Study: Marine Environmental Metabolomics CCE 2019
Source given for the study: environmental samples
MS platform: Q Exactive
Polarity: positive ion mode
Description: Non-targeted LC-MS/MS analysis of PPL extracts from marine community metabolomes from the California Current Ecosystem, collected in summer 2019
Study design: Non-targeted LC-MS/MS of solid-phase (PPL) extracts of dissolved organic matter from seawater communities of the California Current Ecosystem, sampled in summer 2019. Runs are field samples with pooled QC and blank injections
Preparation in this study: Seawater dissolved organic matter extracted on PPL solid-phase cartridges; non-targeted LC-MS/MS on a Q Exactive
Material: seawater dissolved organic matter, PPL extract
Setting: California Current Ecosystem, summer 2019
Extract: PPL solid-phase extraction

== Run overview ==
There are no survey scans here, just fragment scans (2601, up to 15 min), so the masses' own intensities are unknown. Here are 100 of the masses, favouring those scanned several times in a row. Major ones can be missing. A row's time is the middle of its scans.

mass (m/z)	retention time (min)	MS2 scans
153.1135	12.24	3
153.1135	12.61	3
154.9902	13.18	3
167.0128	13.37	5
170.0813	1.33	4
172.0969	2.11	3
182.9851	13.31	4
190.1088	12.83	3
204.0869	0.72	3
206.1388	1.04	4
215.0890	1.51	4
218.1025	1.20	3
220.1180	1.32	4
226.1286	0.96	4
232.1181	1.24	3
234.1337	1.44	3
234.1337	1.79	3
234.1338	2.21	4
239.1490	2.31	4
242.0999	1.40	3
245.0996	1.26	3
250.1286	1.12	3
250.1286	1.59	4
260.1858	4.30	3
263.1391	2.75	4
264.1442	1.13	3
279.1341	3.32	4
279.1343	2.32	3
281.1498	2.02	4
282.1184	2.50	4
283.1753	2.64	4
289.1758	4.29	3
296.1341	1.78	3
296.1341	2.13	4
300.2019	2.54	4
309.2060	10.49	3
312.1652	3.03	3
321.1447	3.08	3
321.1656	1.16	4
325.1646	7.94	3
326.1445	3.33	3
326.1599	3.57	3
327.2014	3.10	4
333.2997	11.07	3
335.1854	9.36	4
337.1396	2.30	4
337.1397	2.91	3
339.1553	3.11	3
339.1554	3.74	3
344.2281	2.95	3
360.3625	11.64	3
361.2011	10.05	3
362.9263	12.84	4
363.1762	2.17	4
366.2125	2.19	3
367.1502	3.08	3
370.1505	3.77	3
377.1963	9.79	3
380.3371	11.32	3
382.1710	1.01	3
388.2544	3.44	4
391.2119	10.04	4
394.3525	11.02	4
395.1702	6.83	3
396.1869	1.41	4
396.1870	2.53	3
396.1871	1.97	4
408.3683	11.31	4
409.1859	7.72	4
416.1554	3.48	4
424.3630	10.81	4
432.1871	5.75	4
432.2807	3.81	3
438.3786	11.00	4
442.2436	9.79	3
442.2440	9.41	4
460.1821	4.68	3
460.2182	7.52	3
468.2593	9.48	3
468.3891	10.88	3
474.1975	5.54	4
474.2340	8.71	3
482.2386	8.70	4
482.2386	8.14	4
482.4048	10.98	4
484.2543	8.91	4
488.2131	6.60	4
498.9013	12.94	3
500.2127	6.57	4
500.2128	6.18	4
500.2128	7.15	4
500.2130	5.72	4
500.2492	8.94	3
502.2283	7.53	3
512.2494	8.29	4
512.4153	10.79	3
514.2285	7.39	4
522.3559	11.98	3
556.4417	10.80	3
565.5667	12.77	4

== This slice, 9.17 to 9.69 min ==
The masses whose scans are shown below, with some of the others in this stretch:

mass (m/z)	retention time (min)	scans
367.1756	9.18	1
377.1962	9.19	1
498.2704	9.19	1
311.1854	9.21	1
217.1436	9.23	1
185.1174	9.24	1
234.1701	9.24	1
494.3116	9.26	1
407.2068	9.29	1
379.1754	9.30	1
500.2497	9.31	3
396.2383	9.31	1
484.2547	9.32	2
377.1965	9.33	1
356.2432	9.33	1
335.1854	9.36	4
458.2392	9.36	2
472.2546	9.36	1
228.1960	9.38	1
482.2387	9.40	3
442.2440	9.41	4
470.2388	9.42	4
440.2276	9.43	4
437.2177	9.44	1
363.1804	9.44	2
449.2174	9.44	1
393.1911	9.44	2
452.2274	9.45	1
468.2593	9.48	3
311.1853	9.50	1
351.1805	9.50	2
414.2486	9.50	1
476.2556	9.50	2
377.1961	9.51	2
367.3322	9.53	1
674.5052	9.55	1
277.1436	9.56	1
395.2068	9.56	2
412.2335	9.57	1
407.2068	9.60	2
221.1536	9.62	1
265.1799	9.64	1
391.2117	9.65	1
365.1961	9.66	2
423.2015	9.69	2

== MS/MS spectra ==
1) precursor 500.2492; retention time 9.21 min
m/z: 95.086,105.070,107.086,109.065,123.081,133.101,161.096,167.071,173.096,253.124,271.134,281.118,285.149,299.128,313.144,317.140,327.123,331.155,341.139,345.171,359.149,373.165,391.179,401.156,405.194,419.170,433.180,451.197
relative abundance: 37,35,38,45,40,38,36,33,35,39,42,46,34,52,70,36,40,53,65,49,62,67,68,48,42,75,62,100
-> Ion C24H38NO10+, likely [M+NH4]+ of C24H34O10; structure open.
Fragment ions:
  451.197: C23H31O9+
  419.170: C22H27O8+
  373.165: C21H25O6+
  271.134: C17H19O3+
  173.096: C12H13O+
  167.071: C9H11O3+
  161.096: C11H13O+
  133.101: C10H13+
  123.081: C8H11O+
  109.065: C7H9O+
  107.086: C8H11+
  105.070: C8H9+
  95.086: C7H11+

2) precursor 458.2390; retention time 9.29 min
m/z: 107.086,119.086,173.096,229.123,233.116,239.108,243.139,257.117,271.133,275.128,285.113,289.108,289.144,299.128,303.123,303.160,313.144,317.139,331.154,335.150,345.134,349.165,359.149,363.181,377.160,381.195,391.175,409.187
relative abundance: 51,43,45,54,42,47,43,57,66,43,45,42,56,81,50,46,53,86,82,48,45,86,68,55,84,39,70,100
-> Ion C22H36NO9+, likely [M+NH4]+ of C22H32O9; structure open.
Fragment ions:
  409.187: C21H29O8+
  391.175: C21H27O7+
  377.160: C20H25O7+
  363.181: C20H27O6+
  359.149: C20H23O6+
  349.165: C19H25O6+
  345.134: C19H21O6+
  331.154: C19H23O5+
  313.144: C19H21O4+
  243.139: C16H19O2+
  229.123: C15H17O2+
  173.096: C12H13O+
  119.086: C9H11+
  107.086: C8H11+

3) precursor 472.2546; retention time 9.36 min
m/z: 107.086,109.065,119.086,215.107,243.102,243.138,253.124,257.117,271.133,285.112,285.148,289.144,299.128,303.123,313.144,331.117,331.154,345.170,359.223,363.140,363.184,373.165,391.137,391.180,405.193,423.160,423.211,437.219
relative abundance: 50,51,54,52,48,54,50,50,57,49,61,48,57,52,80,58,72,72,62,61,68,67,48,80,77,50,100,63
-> Best ion formula, uncertain: C23H38NO9+. This ion alone may not settle the call.

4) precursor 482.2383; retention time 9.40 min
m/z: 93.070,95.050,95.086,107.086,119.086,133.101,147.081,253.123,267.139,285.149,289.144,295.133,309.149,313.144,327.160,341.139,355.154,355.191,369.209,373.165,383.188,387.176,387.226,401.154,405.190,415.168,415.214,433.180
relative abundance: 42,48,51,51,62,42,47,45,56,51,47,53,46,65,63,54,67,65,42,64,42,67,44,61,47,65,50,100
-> Composition C24H36NO9+; not identified further.
Fragment ions:
  387.226: C19H33NO7+•
  373.165: C21H25O6+
  355.191: C22H27O4+
  355.154: C21H23O5+
  289.144: C17H21O4+
  285.149: C18H21O3+
  253.123: C17H17O2+
  147.081: C10H11O+
  133.101: C10H13+
  119.086: C9H11+
  107.086: C8H11+
  95.086: C7H11+
  95.050: C6H7O+
  93.070: C7H9+

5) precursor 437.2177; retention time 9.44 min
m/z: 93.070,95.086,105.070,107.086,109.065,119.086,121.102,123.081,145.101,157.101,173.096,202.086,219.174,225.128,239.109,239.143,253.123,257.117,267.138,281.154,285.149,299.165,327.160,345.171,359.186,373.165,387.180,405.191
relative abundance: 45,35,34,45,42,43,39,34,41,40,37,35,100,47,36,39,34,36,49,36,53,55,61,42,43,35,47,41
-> Ion C23H33O8+, likely [M+H]+ of C23H32O8; structure open.
Fragment ions:
  405.191: C22H29O7+ loss of CH4O
  387.180: C22H27O6+
  373.165: C21H25O6+
  359.186: C21H27O5+ loss of C2H6O3
  345.171: C20H25O5+ loss of C3H8O3
  327.160: C20H23O4+
  299.165: C19H23O3+
  285.149: C18H21O3+
  257.117: C16H17O3+
  239.143: C17H19O+
  225.128: C16H17O+
  219.174: C15H23O+
  173.096: C12H13O+
  157.101: C12H13+
  145.101: C11H13+
  123.081: C8H11O+
  121.102: C9H13+
  119.086: C9H11+
  109.065: C7H9O+
  107.086: C8H11+
  105.070: C8H9+
  95.086: C7H11+
  93.070: C7H9+

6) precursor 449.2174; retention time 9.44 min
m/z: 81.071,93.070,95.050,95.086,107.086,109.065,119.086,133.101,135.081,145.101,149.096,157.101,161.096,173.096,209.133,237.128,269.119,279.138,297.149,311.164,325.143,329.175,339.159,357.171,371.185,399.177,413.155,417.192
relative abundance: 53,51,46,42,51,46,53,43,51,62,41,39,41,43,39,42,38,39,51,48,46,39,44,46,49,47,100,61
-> Ion C24H33O8+, likely [M+H]+ of C24H32O8; structure open.
Fragment ions:
  417.192: C23H29O7+ loss of CH4O
  371.185: C22H27O5+ loss of C2H6O3
  357.171: C21H25O5+ loss of C3H8O3
  339.159: C21H23O4+
  329.175: C20H25O4+
  311.164: C20H23O3+
  297.149: C19H21O3+
  269.119: C17H17O3+
  237.128: C17H17O+
  209.133: C16H17+
  173.096: C12H13O+
  161.096: C11H13O+
  157.101: C12H13+
  149.096: C10H13O+
  145.101: C11H13+
  135.081: C9H11O+
  133.101: C10H13+
  119.086: C9H11+
  109.065: C7H9O+
  107.086: C8H11+
  95.086: C7H11+
  95.050: C6H7O+
  93.070: C7H9+
  81.071: C6H9+

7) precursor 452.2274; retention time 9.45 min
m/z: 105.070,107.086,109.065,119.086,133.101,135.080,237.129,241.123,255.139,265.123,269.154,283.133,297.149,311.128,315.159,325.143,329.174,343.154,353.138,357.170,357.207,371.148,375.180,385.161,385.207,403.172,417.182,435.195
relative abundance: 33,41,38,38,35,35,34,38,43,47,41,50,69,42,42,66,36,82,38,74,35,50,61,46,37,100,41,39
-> Ion C23H34NO8+, likely [M+NH4]+ of C23H30O8; structure open. Class: Prenol lipids.
Fragment ions:
  375.180: C21H27O6+ loss of C2H7NO2
  371.148: C21H23O6+
  357.207: C22H29O4+ loss of CH5NO4
  357.170: C21H25O5+
  353.138: C21H21O5+
  343.154: C20H23O5+
  329.174: C20H25O4+
  325.143: C20H21O4+
  315.159: C19H23O4+
  269.154: C18H21O2+
  255.139: C17H19O2+
  241.123: C16H17O2+
  135.080: C9H11O+
  133.101: C10H13+
  119.086: C9H11+
  109.065: C7H9O+
  107.086: C8H11+
  105.070: C8H9+

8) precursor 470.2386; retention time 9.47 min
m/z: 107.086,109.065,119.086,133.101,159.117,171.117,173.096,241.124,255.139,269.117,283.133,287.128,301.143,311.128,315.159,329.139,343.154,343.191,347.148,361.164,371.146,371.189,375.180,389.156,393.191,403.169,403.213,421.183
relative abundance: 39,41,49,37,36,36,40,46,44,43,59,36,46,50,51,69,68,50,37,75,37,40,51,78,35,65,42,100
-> Ion C23H36NO9+, likely [M+NH4]+ of C23H32O9; structure open.
Fragment ions:
  393.191: C21H29O7+ loss of C2H7NO2
  375.180: C21H27O6+
  361.164: C20H25O6+
  343.191: C21H27O4+
  343.154: C20H23O5+
  255.139: C17H19O2+
  241.124: C16H17O2+
  173.096: C12H13O+
  171.117: C13H15+
  159.117: C12H15+
  133.101: C10H13+
  119.086: C9H11+
  109.065: C7H9O+
  107.086: C8H11+

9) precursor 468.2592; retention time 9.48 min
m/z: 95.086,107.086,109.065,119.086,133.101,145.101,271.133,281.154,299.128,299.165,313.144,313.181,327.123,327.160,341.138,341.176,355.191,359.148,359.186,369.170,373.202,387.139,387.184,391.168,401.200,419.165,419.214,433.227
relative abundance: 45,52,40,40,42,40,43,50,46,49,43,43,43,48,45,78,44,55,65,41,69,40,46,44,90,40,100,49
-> Composition C24H38NO8+; not identified further.

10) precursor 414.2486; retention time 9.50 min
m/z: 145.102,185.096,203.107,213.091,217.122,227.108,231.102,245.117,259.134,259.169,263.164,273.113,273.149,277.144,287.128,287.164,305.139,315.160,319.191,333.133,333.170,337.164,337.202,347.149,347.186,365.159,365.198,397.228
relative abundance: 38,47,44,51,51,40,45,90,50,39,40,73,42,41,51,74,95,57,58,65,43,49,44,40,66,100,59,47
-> Ion C21H36NO7+, likely [M+NH4]+ of C21H32O7; structure open.
Fragment ions:
  365.198: C20H29O6+
  347.186: C20H27O5+
  337.202: C19H29O5+ loss of C2H7NO2
  337.164: C18H25O6+
  333.170: C19H25O5+
  319.191: C19H27O4+
  315.160: C19H23O4+
  287.164: C18H23O3+
  263.164: C16H23O3+
  227.108: C15H15O2+
  217.122: C14H17O2+
  213.091: C14H13O2+
  203.107: C13H15O2+
  185.096: C13H13O+
  145.102: C11H13+

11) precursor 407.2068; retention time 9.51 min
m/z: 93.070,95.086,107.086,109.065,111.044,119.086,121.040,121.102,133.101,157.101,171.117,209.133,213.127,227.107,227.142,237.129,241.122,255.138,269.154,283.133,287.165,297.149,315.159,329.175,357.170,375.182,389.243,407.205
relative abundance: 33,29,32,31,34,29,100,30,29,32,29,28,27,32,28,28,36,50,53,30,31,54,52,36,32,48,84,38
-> Ion C22H31O7+, likely [M+H]+ of C22H30O7; structure open. This scan alone may not settle the call.
Fragment ions:
  407.205: precursor
  375.182: C21H27O6+ loss of CH4O
  357.170: C21H25O5+
  329.175: C20H25O4+ loss of C2H6O3
  315.159: C19H23O4+ loss of C3H8O3
  297.149: C19H21O3+
  287.165: C18H23O3+
  269.154: C18H21O2+
  255.138: C17H19O2+
  241.122: C16H17O2+
  227.142: C16H19O+
  227.107: C15H15O2+
  213.127: C15H17O+
  209.133: C16H17+
  171.117: C13H15+
  157.101: C12H13+
  133.101: C10H13+
  121.102: C9H13+
  119.086: C9H11+
  111.044: C6H7O2+
  109.065: C7H9O+
  107.086: C8H11+
  95.086: C7H11+
  93.070: C7H9+

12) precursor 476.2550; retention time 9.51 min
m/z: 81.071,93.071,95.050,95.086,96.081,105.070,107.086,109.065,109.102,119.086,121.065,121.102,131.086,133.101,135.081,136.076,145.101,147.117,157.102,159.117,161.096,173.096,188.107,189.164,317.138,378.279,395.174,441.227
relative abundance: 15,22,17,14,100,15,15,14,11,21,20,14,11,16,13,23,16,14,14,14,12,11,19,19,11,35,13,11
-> Precursor loses H3PO4 to 378.279. Small ions: 159.117 C12H15+, 157.102 C12H13+, 147.117 C11H15+, 145.101 C11H13+, 136.076 C8H10NO+, 135.081 C9H11O+, 133.101 C10H13+, 131.086 C10H11+, 121.102 C9H13+, 121.065 C8H9O+, 119.086 C9H11+, 109.102 C8H13+, 109.065 C7H9O+, 107.086 C8H11+, 105.070 C8H9+, 96.081 C6H10N+, 95.086 C7H11+, 95.050 C6H7O+, 93.071 C7H9+, 81.071 C6H9+. Often a marker: 136.076 (tyrosine immonium); isomers are possible.

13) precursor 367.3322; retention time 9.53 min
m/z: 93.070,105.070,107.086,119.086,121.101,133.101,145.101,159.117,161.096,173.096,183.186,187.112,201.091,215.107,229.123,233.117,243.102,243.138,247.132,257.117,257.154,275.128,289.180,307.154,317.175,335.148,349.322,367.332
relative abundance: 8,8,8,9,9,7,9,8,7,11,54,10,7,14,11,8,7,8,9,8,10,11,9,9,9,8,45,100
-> Best ion formula, uncertain: C22H43N2O2+.
Fragment ions:
  367.332: precursor
  349.322: C22H41N2O+ loss of H2O
  187.112: C13H15O+
  183.186: C11H23N2+
  173.096: C12H13O+
  161.096: C11H13O+
  159.117: C12H15+
  145.101: C11H13+
  133.101: C10H13+
  121.101: C9H13+
  119.086: C9H11+
  107.086: C8H11+
  105.070: C8H9+
  93.070: C7H9+

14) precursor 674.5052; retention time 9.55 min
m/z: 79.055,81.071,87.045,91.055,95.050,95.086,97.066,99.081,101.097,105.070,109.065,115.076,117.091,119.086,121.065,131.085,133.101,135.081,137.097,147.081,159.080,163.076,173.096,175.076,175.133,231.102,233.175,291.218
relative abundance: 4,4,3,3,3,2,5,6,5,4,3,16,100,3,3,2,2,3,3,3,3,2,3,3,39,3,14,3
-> Tentatively PPG (11), CC(O)COC(C)COC(C)COC(C)COC(C)COC(C)COC(C)COC(C)COC(C)COC(C)COC(C)CO (C33H68O12, [M+NH4]+). Class: Organooxygen compounds.
Fragment ions:
  233.175: C12H25O4+
  175.133: C9H19O3+
  117.091: C6H13O2+
  115.076: C6H11O2+
  101.097: C6H13O+
  99.081: C6H11O+
  97.066: C6H9O+
  81.071: C6H9+
Candidates for C33H68O12 [M+NH4]+, with the chance of each:
  PPG (11), CC(O)COC(C)COC(C)COC(C)COC(C)COC(C)COC(C)COC(C)COC(C)COC(C)COC(C)CO: 68%
  other: 32%

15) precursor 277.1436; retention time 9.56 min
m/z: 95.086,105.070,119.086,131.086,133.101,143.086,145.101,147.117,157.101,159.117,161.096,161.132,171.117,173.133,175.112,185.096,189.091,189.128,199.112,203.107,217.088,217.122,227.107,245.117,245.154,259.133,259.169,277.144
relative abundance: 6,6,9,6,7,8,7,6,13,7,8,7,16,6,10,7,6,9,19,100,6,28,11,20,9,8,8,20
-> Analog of 9-(hydroxymethyl)-3,6-dimethyl-3,3a,4,5,9a,9b-hexahydroazuleno[4,5-b]furan-2,7-dione (CC1=C2C(=O)C=C(CO)C2C2OC(=O)C(C)C2CC1); mass difference +14.0157, +CH2. Likely C16H20O4, observed as [M+H]+. The scaffold is a hypothesis.
Fragment ions:
  277.144: precursor
  259.133: C16H19O3+ loss of H2O
  245.117: C15H17O3+ loss of CH4O
  227.107: C15H15O2+
  217.122: C14H17O2+ loss of C2H4O2
  203.107: C13H15O2+ loss of C3H6O2
  199.112: C14H15O+ loss of C2H6O3
  189.128: C13H17O+ loss of C3H4O3
  189.091: C12H13O2+ loss of C4H8O2
  185.096: C13H13O+ loss of C3H8O3
  175.112: C12H15O+
  173.133: C13H17+
  171.117: C13H15+
  161.132: C12H17+
  161.096: C11H13O+
  159.117: C12H15+
  157.101: C12H13+
  147.117: C11H15+
  145.101: C11H13+
  143.086: C11H11+
  133.101: C10H13+
  131.086: C10H11+
  119.086: C9H11+
  105.070: C8H9+

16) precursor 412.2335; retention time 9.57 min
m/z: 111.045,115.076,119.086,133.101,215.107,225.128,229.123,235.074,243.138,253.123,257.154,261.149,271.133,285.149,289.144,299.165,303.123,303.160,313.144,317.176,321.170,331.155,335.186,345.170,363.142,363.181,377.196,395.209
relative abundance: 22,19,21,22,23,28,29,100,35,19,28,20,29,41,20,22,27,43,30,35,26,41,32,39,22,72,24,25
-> Ion C21H34NO7+, likely [M+NH4]+ of C21H30O7; structure open.
Fragment ions:
  395.209: C21H31O7+ loss of NH3
  377.196: C21H29O6+ loss of H2O + NH3
  363.181: C20H27O6+
  345.170: C20H25O5+
  335.186: C19H27O5+ loss of C2H7NO2
  331.155: C19H23O5+
  321.170: C18H25O5+ loss of C3H9NO2
  317.176: C19H25O4+
  313.144: C19H21O4+
  303.160: C18H23O4+
  299.165: C19H23O3+
  285.149: C18H21O3+
  261.149: C16H21O3+
  225.128: C16H17O+
  215.107: C14H15O2+
  133.101: C10H13+
  119.086: C9H11+
  115.076: C6H11O2+
  111.045: C6H7O2+

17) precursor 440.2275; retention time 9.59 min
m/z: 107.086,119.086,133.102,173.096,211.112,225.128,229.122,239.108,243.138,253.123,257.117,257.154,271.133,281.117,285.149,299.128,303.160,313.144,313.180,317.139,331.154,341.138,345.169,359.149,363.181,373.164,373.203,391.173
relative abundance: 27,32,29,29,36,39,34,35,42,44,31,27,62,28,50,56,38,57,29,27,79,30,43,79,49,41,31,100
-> Ion C22H34NO8+, likely [M+NH4]+ of C22H30O8; structure open.
Fragment ions:
  373.164: C21H25O6+
  363.181: C20H27O6+ loss of C2H7NO2
  359.149: C20H23O6+
  345.169: C20H25O5+
  341.138: C20H21O5+
  331.154: C19H23O5+
  313.180: C20H25O3+
  313.144: C19H21O4+
  303.160: C18H23O4+
  257.154: C17H21O2+
  243.138: C16H19O2+
  239.108: C16H15O2+
  229.122: C15H17O2+
  225.128: C16H17O+
  211.112: C15H15O+
  173.096: C12H13O+
  133.102: C10H13+
  119.086: C9H11+
  107.086: C8H11+

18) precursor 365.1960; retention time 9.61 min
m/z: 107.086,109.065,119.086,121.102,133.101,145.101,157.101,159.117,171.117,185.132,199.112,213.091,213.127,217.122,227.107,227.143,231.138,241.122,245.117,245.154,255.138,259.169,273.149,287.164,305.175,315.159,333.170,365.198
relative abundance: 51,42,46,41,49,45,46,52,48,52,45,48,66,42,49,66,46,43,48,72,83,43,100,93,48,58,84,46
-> Ion C20H29O6+, likely [M+H]+ of C20H28O6; structure open.
Fragment ions:
  365.198: precursor
  333.170: C19H25O5+ loss of CH4O
  315.159: C19H23O4+
  305.175: C18H25O4+ loss of C2H4O2
  287.164: C18H23O3+ loss of C2H6O3
  273.149: C17H21O3+ loss of C3H8O3
  259.169: C17H23O2+
  255.138: C17H19O2+
  245.154: C16H21O2+
  231.138: C15H19O2+
  227.143: C16H19O+
  217.122: C14H17O2+
  213.127: C15H17O+
  199.112: C14H15O+
  185.132: C14H17+
  171.117: C13H15+
  159.117: C12H15+
  157.101: C12H13+
  145.101: C11H13+
  133.101: C10H13+
  121.102: C9H13+
  119.086: C9H11+
  109.065: C7H9O+
  107.086: C8H11+

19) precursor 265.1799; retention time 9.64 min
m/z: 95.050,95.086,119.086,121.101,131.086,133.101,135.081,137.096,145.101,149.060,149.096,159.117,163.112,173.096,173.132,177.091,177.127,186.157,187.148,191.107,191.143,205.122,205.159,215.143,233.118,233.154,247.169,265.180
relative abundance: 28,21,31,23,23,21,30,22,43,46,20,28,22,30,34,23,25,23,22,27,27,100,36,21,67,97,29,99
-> Ion C16H25O3+, likely [M+H]+ of C16H24O3; structure open.
Fragment ions:
  265.180: precursor
  247.169: C16H23O2+ loss of H2O
  233.154: C15H21O2+ loss of CH4O
  215.143: C15H19O+
  205.159: C14H21O+ loss of C2H4O2
  205.122: C13H17O2+ loss of C3H8O
  191.143: C13H19O+ loss of C3H6O2
  191.107: C12H15O2+ loss of C4H10O
  187.148: C14H19+ loss of C2H6O3
  177.127: C12H17O+ loss of C4H8O2
  177.091: C11H13O2+ loss of C5H12O
  173.132: C13H17+ loss of C3H8O3
  163.112: C11H15O+
  159.117: C12H15+
  149.096: C10H13O+
  149.060: C9H9O2+
  145.101: C11H13+
  137.096: C9H13O+
  135.081: C9H11O+
  133.101: C10H13+
  131.086: C10H11+
  121.101: C9H13+
  119.086: C9H11+
  95.086: C7H11+
  95.050: C6H7O+

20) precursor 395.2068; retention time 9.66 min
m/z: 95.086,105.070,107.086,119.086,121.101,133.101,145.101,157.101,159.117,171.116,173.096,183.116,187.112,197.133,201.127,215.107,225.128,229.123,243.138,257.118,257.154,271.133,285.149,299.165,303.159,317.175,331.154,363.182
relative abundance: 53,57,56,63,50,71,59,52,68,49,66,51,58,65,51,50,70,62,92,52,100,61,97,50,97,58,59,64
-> Elutes with scan 16, and together they fit one molecule, C21H30O7, as [M+NH4]+ there and [M+H]+ here. So this ion is probably C21H31O7+.
Fragment ions:
  331.154: C19H23O5+
  317.175: C19H25O4+ loss of C2H6O3
  303.159: C18H23O4+ loss of C3H8O3
  299.165: C19H23O3+
  285.149: C18H21O3+
  257.154: C17H21O2+
  243.138: C16H19O2+
  229.123: C15H17O2+
  215.107: C14H15O2+
  201.127: C14H17O+
  197.133: C15H17+
  187.112: C13H15O+
  183.116: C14H15+
  173.096: C12H13O+
  171.116: C13H15+
  159.117: C12H15+
  157.101: C12H13+
  145.101: C11H13+
  133.101: C10H13+
  121.101: C9H13+
  119.086: C9H11+
  107.086: C8H11+
  105.070: C8H9+
  95.086: C7H11+

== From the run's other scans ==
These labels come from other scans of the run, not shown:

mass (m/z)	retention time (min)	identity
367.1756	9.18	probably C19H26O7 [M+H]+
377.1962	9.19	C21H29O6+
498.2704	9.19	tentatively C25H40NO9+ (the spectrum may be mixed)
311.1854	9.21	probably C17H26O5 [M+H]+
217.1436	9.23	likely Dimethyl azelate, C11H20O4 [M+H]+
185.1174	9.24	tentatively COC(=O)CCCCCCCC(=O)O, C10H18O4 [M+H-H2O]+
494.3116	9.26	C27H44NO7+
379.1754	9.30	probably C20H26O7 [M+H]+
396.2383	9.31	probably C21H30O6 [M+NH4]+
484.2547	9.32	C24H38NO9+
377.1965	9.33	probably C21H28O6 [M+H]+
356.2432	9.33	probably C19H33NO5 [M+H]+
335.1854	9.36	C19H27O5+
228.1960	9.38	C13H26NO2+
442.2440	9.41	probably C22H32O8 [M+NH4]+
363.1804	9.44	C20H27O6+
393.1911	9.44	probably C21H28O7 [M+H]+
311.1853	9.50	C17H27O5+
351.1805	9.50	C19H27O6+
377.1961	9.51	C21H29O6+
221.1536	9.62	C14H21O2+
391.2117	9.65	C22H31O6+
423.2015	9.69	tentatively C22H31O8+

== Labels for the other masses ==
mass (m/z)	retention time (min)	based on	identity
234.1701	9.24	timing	probably [M+NH4]+ of the molecule that gives 217.1436 (likely Dimethyl azelate)
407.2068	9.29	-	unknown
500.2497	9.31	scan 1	probably C24H34O10 [M+NH4]+
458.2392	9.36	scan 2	probably C22H32O9 [M+NH4]+
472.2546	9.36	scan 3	tentatively C23H38NO9+
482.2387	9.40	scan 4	C24H36NO9+
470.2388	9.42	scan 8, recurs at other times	probably C23H32O9 [M+NH4]+ (perhaps background, or a peak's tail)
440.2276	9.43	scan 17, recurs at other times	probably C22H30O8 [M+NH4]+ (perhaps background, or a peak's tail)
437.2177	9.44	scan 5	probably C23H32O8 [M+H]+
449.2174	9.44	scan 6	probably C24H32O8 [M+H]+
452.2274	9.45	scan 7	probably C23H30O8 [M+NH4]+
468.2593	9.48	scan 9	probably C24H38NO8+
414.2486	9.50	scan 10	probably C21H32O7 [M+NH4]+
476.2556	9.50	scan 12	unknown
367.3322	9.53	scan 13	tentatively C22H43N2O2+
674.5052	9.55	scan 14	tentatively PPG (11), C33H68O12 [M+NH4]+, usually a lab contaminant
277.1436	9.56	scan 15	probably C16H20O4 [M+H]+
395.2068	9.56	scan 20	probably C21H30O7 [M+H]+
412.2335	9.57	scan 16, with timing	probably [M+NH4]+ of the molecule that gives 395.2068 (C21H30O7)
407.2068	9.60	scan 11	probably C22H30O7 [M+H]+
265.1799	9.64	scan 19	probably C16H24O3 [M+H]+
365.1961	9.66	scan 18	probably C20H28O6 [M+H]+

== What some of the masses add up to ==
- At 9.23 min, 2 masses probably come from one molecule, likely Dimethyl azelate (C11H20O4): 217.1436 [M+H]+ and 234.1701 [M+NH4]+.
- At 9.56 min, 2 masses probably come from one molecule, C21H30O7: 395.2068 [M+H]+ and 412.2335 [M+NH4]+.